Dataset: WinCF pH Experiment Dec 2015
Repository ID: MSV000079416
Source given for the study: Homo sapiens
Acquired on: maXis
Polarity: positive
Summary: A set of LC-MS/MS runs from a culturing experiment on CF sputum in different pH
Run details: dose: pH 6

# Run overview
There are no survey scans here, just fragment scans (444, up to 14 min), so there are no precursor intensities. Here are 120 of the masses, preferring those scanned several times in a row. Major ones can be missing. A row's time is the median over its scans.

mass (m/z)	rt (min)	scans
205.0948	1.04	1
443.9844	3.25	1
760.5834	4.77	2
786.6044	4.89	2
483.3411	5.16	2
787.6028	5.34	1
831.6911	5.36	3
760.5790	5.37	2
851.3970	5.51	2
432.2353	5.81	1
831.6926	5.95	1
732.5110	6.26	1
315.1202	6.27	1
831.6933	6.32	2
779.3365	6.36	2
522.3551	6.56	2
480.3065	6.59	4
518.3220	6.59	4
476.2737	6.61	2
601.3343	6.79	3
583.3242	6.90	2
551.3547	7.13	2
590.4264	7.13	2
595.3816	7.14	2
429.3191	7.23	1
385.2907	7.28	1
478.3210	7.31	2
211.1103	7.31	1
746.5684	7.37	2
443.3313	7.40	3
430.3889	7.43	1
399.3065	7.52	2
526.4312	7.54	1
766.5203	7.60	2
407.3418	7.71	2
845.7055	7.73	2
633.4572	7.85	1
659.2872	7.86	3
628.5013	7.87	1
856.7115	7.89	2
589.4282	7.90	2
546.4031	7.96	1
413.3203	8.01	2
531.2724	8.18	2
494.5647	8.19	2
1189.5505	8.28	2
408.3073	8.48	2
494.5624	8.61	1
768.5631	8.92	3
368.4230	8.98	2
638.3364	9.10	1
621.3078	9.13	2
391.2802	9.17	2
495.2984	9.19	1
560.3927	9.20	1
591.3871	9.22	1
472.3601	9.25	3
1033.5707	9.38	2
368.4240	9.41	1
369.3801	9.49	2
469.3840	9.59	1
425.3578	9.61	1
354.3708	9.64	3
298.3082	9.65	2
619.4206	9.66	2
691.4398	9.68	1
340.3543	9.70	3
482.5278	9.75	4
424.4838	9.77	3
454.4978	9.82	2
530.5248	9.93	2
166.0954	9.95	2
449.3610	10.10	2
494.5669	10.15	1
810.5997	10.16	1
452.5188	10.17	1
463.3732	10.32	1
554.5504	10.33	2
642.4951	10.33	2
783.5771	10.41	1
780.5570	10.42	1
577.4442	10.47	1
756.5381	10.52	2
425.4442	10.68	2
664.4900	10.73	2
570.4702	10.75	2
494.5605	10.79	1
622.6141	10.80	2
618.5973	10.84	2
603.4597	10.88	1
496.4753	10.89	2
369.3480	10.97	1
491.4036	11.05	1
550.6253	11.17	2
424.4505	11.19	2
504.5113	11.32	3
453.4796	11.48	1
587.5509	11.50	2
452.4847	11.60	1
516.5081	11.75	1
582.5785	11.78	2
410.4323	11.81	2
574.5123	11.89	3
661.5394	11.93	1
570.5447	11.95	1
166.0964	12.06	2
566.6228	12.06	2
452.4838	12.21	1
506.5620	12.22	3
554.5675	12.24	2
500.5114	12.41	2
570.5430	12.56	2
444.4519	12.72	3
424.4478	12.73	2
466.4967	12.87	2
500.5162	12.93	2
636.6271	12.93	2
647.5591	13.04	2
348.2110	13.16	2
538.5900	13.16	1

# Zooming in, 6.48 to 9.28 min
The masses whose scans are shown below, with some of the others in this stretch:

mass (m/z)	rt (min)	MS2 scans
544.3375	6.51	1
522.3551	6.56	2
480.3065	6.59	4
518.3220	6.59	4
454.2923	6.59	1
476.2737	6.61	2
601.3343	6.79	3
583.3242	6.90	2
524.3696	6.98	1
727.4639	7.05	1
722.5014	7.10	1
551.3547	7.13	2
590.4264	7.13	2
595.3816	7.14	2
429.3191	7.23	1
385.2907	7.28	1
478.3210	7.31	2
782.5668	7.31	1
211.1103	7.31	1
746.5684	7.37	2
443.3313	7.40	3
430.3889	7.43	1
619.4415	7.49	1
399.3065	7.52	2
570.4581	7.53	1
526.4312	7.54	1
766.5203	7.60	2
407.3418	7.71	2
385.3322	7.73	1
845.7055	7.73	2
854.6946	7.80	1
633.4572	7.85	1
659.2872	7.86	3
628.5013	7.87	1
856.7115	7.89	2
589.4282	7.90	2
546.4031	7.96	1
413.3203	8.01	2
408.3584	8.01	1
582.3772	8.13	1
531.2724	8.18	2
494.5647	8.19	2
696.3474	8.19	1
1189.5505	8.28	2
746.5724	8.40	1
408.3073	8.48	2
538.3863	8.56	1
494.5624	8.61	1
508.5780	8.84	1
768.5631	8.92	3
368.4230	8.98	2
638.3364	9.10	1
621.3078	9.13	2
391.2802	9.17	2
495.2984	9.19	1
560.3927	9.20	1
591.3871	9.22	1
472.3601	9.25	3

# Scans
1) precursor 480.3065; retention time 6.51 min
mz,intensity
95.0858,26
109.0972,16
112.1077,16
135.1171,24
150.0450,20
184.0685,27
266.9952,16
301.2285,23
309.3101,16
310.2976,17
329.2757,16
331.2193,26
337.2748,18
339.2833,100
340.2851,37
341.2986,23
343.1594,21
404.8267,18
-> Best ion formula, uncertain: C23H47NO7P+.

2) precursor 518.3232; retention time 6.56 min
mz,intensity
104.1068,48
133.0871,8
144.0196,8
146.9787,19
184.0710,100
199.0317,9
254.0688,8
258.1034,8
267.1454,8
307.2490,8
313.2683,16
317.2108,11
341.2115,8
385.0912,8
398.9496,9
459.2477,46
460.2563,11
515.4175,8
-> A weak lead: LPC 18:3, C26H48NO7P, [M+H]+. Estimated probability 0.58.
Assigned peaks:
  m/z 460.2563 C23H41O7P+•
  m/z 459.2477 C23H40O7P+
  m/z 104.1068 C5H14NO+

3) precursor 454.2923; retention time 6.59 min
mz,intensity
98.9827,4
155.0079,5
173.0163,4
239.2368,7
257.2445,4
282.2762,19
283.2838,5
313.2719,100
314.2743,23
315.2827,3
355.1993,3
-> Fragments are those of a lysophosphatidylethanolamine. Mass fits LPE 16:0, C21H44NO7P, as [M+H]+.
Assigned peaks:
  m/z 313.2719 C19H37O3+
  m/z 282.2762 C18H36NO+
  m/z 239.2368 C16H31O+

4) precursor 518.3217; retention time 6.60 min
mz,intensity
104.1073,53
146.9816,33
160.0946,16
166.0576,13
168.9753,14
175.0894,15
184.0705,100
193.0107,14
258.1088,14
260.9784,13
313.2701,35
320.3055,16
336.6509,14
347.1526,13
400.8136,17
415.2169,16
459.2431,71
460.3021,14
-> The ion is C24H50NNaO7P+. A better scan would help confirm this.

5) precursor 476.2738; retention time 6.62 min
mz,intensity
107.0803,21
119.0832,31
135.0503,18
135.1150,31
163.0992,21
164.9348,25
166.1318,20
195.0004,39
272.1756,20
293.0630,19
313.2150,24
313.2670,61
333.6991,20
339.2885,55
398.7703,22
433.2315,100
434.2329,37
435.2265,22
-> Appears at about the same time as scan 3, and together they fit one molecule, C21H44NO7P, as [M+H]+ there and [M+Na]+ here. The ion is then C21H44NNaO7P+.

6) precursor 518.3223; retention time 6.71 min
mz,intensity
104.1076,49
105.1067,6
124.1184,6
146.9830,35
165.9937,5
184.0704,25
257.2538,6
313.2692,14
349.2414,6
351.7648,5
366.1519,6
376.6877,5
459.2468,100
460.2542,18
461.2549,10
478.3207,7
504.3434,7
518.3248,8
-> Likely the lipid LPC 16:0 (C24H50NO7P, [M+Na]+). Estimated probability 0.90.
Assigned peaks:
  m/z 518.3248 C24H50NNaO7P+ precursor
  m/z 459.2468 C21H41NaO7P+
  m/z 146.9830 C4H4O4P+
  m/z 104.1076 C5H14NO+

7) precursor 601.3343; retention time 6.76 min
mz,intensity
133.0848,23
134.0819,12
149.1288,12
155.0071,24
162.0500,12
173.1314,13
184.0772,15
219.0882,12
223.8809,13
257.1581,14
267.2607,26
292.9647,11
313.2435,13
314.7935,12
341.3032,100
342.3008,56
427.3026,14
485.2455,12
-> Best ion formula, uncertain: C27H54O12P+. A better scan would help confirm this.

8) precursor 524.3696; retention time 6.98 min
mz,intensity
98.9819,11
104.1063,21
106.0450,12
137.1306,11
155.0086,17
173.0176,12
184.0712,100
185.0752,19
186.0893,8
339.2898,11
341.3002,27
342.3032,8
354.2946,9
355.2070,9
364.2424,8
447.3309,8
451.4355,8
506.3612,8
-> LPC 18:0, C26H54NO7P, [M+H]+; lysophosphatidylcholine by its class-specific fragments.
Assigned peaks:
  m/z 506.3612 C26H53NO6P+
  m/z 339.2898 C21H39O3+
  m/z 104.1063 C5H14NO+

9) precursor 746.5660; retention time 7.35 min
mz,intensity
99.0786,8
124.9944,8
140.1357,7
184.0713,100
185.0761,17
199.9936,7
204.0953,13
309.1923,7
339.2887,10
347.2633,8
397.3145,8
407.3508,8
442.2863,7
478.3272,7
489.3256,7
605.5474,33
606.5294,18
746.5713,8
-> The ion is C41H81NO8P+. Estimated probability 0.98. Likely class: Glycerophospholipids.
Assigned peaks:
  m/z 746.5713 C41H81NO8P+ precursor
  m/z 605.5474 C39H73O4+
  m/z 478.3272 C24H49NO6P+
  m/z 407.3508 C26H47O3+
  m/z 339.2887 C21H39O3+
  m/z 199.9936 C3H7NO7P+
  m/z 184.0713 C5H15NO4P+

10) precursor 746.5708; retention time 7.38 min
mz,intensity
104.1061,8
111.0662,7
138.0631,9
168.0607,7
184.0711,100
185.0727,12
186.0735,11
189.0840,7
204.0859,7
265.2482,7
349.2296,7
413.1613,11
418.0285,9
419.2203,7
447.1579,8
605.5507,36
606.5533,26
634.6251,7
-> The ion is C41H81NO8P+. Estimated probability 0.94. Likely class: Glycerophospholipids. A better scan would help confirm this.
Assigned peaks:
  m/z 606.5533 C35H77NO4P+
  m/z 605.5507 C39H73O4+
  m/z 419.2203 C20H36O7P+
  m/z 204.0859 C8H14NO5+
  m/z 104.1061 C5H14NO+

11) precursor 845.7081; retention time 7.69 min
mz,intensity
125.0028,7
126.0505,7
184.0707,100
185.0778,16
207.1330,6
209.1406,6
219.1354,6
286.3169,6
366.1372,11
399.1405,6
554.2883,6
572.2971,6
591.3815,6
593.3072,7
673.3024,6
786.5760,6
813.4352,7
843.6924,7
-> Best ion formula, uncertain: C48H98N2O7P+. A better scan would help confirm this.

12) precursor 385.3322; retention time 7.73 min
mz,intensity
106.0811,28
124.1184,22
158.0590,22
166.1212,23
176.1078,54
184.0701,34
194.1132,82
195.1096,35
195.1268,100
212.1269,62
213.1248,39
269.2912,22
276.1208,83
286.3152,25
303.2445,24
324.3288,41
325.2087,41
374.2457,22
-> No formula scored well. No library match.

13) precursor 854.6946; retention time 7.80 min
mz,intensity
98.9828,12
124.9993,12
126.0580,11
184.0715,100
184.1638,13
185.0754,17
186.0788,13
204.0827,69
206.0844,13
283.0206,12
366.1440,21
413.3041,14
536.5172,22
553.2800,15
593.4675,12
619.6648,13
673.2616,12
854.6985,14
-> ether phosphatidylcholine; PC O-42:3; C50H96NO7P; [M+H]+.
Assigned peaks:
  m/z 854.6985 C50H97NO7P+ precursor
  m/z 593.4675 C36H66O4P+
  m/z 413.3041 C27H41O3+
  m/z 184.0715 C5H15NO4P+
  m/z 124.9993 C2H6O4P+
  m/z 98.9828 H4O4P+

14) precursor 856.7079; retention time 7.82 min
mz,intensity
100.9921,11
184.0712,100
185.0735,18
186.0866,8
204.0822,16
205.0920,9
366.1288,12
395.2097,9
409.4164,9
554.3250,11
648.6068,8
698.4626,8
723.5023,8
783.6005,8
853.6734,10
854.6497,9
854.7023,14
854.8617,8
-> ether phosphatidylcholine; PC O-42:2; C50H98NO7P; [M+H]+.
Assigned peaks:
  m/z 648.6068 C38H83NO4P+

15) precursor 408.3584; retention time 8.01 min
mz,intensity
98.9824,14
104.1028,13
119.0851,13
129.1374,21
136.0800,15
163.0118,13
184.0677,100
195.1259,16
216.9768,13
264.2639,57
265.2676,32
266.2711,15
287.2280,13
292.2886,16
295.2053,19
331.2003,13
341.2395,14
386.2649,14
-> Small ions: 129.1374 C7H17N2+, 119.0851 C9H11+. No formula scored well. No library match.

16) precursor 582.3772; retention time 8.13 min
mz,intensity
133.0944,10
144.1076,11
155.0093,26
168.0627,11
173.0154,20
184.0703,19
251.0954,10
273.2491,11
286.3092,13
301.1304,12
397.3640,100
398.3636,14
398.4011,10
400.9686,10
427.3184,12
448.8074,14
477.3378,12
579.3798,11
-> A weak lead: LPS 22:0, C28H56NO9P, [M+H]+. A better scan would help confirm this. Estimated probability 0.54.
Assigned peaks:
  m/z 427.3184 C21H48O6P+
  m/z 398.3636 C24H48NO3+
  m/z 397.3640 C25H49O3+
  m/z 286.3092 C18H40NO+
  m/z 155.0093 C3H8O5P+

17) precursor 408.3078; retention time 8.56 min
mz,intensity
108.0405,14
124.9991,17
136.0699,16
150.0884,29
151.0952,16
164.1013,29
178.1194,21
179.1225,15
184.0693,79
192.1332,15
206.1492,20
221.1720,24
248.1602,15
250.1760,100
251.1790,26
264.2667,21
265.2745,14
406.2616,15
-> No formula scored well. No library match.

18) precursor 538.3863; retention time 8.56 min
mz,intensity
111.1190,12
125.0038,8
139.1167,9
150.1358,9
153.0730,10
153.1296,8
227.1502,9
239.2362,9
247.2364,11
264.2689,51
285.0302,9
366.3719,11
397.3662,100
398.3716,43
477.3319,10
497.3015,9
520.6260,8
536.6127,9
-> [M+H]+ of LPE 22:0, C27H56NO7P (rule-based lipid annotation).
Assigned peaks:
  m/z 477.3319 C25H50O6P+
  m/z 397.3662 C25H49O3+
  m/z 366.3719 C24H48NO+
  m/z 264.2689 C18H34N+
  m/z 239.2362 C16H31O+

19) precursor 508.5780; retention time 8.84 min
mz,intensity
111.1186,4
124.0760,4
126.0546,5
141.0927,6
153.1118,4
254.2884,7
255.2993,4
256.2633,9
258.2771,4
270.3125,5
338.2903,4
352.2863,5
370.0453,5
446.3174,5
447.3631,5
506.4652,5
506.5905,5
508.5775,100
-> Best ion formula, uncertain: C35H74N+.

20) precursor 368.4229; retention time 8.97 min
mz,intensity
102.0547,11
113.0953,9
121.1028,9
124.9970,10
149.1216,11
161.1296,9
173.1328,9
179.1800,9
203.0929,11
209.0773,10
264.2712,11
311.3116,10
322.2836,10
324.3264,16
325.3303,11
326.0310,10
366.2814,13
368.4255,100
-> Best ion formula, uncertain: C25H54N+. Much of the strong signal is not assigned to this ion.

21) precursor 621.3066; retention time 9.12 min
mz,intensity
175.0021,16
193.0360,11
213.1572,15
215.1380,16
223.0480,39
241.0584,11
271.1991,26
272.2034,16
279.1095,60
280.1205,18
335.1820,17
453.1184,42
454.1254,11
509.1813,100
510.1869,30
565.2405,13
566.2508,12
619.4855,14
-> Ion C33H51O7P2+, likely [M+H]+ of C33H50O7P2; structure open. Estimated probability 0.95.
Ranked candidates for C33H50O7P2 [M+H]+:
  CC(C)(C)c1ccc(OP2OCC3(CO2)COP(=O)(Oc2ccc(C(C)(C)C)cc2C(C)(C)C)OC3)c(C(C)(C)C)c1: 0.45
  none of these: 0.55
Assigned peaks:
  m/z 566.2508 C29H44O7P2+•
  m/z 509.1813 C25H35O7P2+
  m/z 453.1184 C21H27O7P2+
  m/z 280.1205 C15H21O3P+•
  m/z 279.1095 C8H25O6P2+
  m/z 223.0480 C4H17O6P2+

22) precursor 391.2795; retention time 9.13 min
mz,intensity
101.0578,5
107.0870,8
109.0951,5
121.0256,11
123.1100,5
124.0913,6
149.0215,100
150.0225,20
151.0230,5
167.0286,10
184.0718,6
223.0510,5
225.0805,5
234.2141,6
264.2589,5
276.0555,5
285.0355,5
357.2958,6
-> The ion is C24H39O4+. A better scan would help confirm this. Much of the strong signal is not assigned to this ion.

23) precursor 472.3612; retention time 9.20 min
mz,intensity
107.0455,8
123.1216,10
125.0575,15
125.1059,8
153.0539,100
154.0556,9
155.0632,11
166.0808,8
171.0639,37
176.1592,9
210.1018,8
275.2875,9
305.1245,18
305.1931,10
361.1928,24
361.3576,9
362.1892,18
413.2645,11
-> Best ion formula, uncertain: C26H50NO6+. Estimated probability 0.71.
Assigned peaks:
  m/z 305.1931 C15H29O6+
  m/z 171.0639 C8H11O4+
  m/z 153.0539 C8H9O3+

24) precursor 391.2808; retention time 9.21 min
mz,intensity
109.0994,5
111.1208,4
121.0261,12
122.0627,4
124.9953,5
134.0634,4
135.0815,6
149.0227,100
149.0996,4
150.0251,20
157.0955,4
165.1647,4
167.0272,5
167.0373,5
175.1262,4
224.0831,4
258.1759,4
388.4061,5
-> Ion C24H39O4+, likely [M+H]+ of C24H38O4; structure open. Estimated probability 0.96. Likely class: Benzene and substituted derivatives.
Ranked candidates for C24H38O4 [M+H]+:
  Dioctyl Phthalate, CCCCCCCCOC(=O)c1ccccc1C(=O)OCCCCCCCC: 0.04
  2-hexadecoxycarbonylbenzoic acid, CCCCCCCCCCCCCCCCOC(=O)c1ccccc1C(=O)O: 0.04
  2-O-octan-3-yl 1-O-octyl benzene-1,2-dicarboxylate, CCCCCCCCOC(=O)c1ccccc1C(=O)OC(CC)CCCCC: 0.04
  none of these: 0.88
Assigned peaks:
  m/z 149.0227 C8H5O3+

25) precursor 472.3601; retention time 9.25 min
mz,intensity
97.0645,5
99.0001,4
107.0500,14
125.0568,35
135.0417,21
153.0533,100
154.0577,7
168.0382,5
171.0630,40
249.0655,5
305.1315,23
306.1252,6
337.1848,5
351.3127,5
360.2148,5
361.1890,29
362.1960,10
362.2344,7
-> Best ion formula, uncertain: C26H50NO6+. A better scan would help confirm this. Much of the strong signal is not assigned to this ion.

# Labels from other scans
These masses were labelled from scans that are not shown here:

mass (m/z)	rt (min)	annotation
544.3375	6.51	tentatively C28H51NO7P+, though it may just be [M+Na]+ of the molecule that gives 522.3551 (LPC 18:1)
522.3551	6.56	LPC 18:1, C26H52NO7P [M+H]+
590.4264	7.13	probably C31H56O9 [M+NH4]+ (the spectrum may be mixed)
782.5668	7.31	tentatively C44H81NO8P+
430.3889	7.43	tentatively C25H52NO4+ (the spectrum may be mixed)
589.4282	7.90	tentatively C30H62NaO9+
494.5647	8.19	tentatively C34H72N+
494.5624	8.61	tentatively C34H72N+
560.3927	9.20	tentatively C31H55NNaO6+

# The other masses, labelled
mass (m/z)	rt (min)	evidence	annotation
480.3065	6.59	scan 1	tentatively C23H47NO7P+
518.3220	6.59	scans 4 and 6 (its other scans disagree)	likely LPC 16:0, C24H50NO7P [M+Na]+
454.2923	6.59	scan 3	LPE 16:0, C21H44NO7P [M+H]+
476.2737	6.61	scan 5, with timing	probably [M+Na]+ of the molecule that gives 454.2923 (LPE 16:0)
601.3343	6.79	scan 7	tentatively C27H54O12P+
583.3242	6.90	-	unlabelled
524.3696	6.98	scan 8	LPC 18:0, C26H54NO7P [M+H]+
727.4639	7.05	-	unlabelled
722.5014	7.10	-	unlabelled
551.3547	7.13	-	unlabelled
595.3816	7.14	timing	probably [M+Na]+ of the molecule that gives 590.4264 (C31H56O9)
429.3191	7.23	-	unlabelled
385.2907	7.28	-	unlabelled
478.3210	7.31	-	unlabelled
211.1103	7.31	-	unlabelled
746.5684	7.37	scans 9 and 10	C41H81NO8P+
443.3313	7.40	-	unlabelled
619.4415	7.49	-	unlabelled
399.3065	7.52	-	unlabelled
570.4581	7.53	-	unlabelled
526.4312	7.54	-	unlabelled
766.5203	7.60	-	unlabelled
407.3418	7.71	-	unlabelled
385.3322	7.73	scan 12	unlabelled
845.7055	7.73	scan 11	tentatively C48H98N2O7P+
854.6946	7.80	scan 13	PC O-42:3, C50H96NO7P [M+H]+
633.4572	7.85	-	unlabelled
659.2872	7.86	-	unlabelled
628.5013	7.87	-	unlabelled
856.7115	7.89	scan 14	PC O-42:2, C50H98NO7P [M+H]+
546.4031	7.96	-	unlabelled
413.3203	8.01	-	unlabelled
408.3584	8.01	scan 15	unlabelled
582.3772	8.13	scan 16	tentatively LPS 22:0, C28H56NO9P [M+H]+
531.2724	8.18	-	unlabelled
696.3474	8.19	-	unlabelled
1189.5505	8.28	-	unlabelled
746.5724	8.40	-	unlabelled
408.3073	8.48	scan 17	unlabelled
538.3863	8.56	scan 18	LPE 22:0, C27H56NO7P [M+H]+
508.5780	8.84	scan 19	tentatively C35H74N+
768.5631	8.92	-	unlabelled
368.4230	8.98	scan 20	tentatively C25H54N+ (the spectrum may be mixed)
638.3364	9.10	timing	probably [M+NH4]+ of the molecule that gives 621.3078 (C33H50O7P2)
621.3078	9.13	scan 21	probably C33H50O7P2 [M+H]+
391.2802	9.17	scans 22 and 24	probably C24H38O4 [M+H]+
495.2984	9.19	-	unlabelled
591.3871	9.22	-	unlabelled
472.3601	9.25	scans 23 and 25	tentatively C26H50NO6+

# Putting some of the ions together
- At 6.59 min, 2 masses probably come from one molecule, LPE 16:0 (C21H44NO7P): 454.2923 [M+H]+ and 476.2737 [M+Na]+.
- At 7.13 min, 2 masses probably come from one molecule, C31H56O9: 590.4264 [M+NH4]+ and 595.3816 [M+Na]+.
- At 9.13 min, 2 masses probably come from one molecule, C33H50O7P2: 621.3078 [M+H]+ and 638.3364 [M+NH4]+.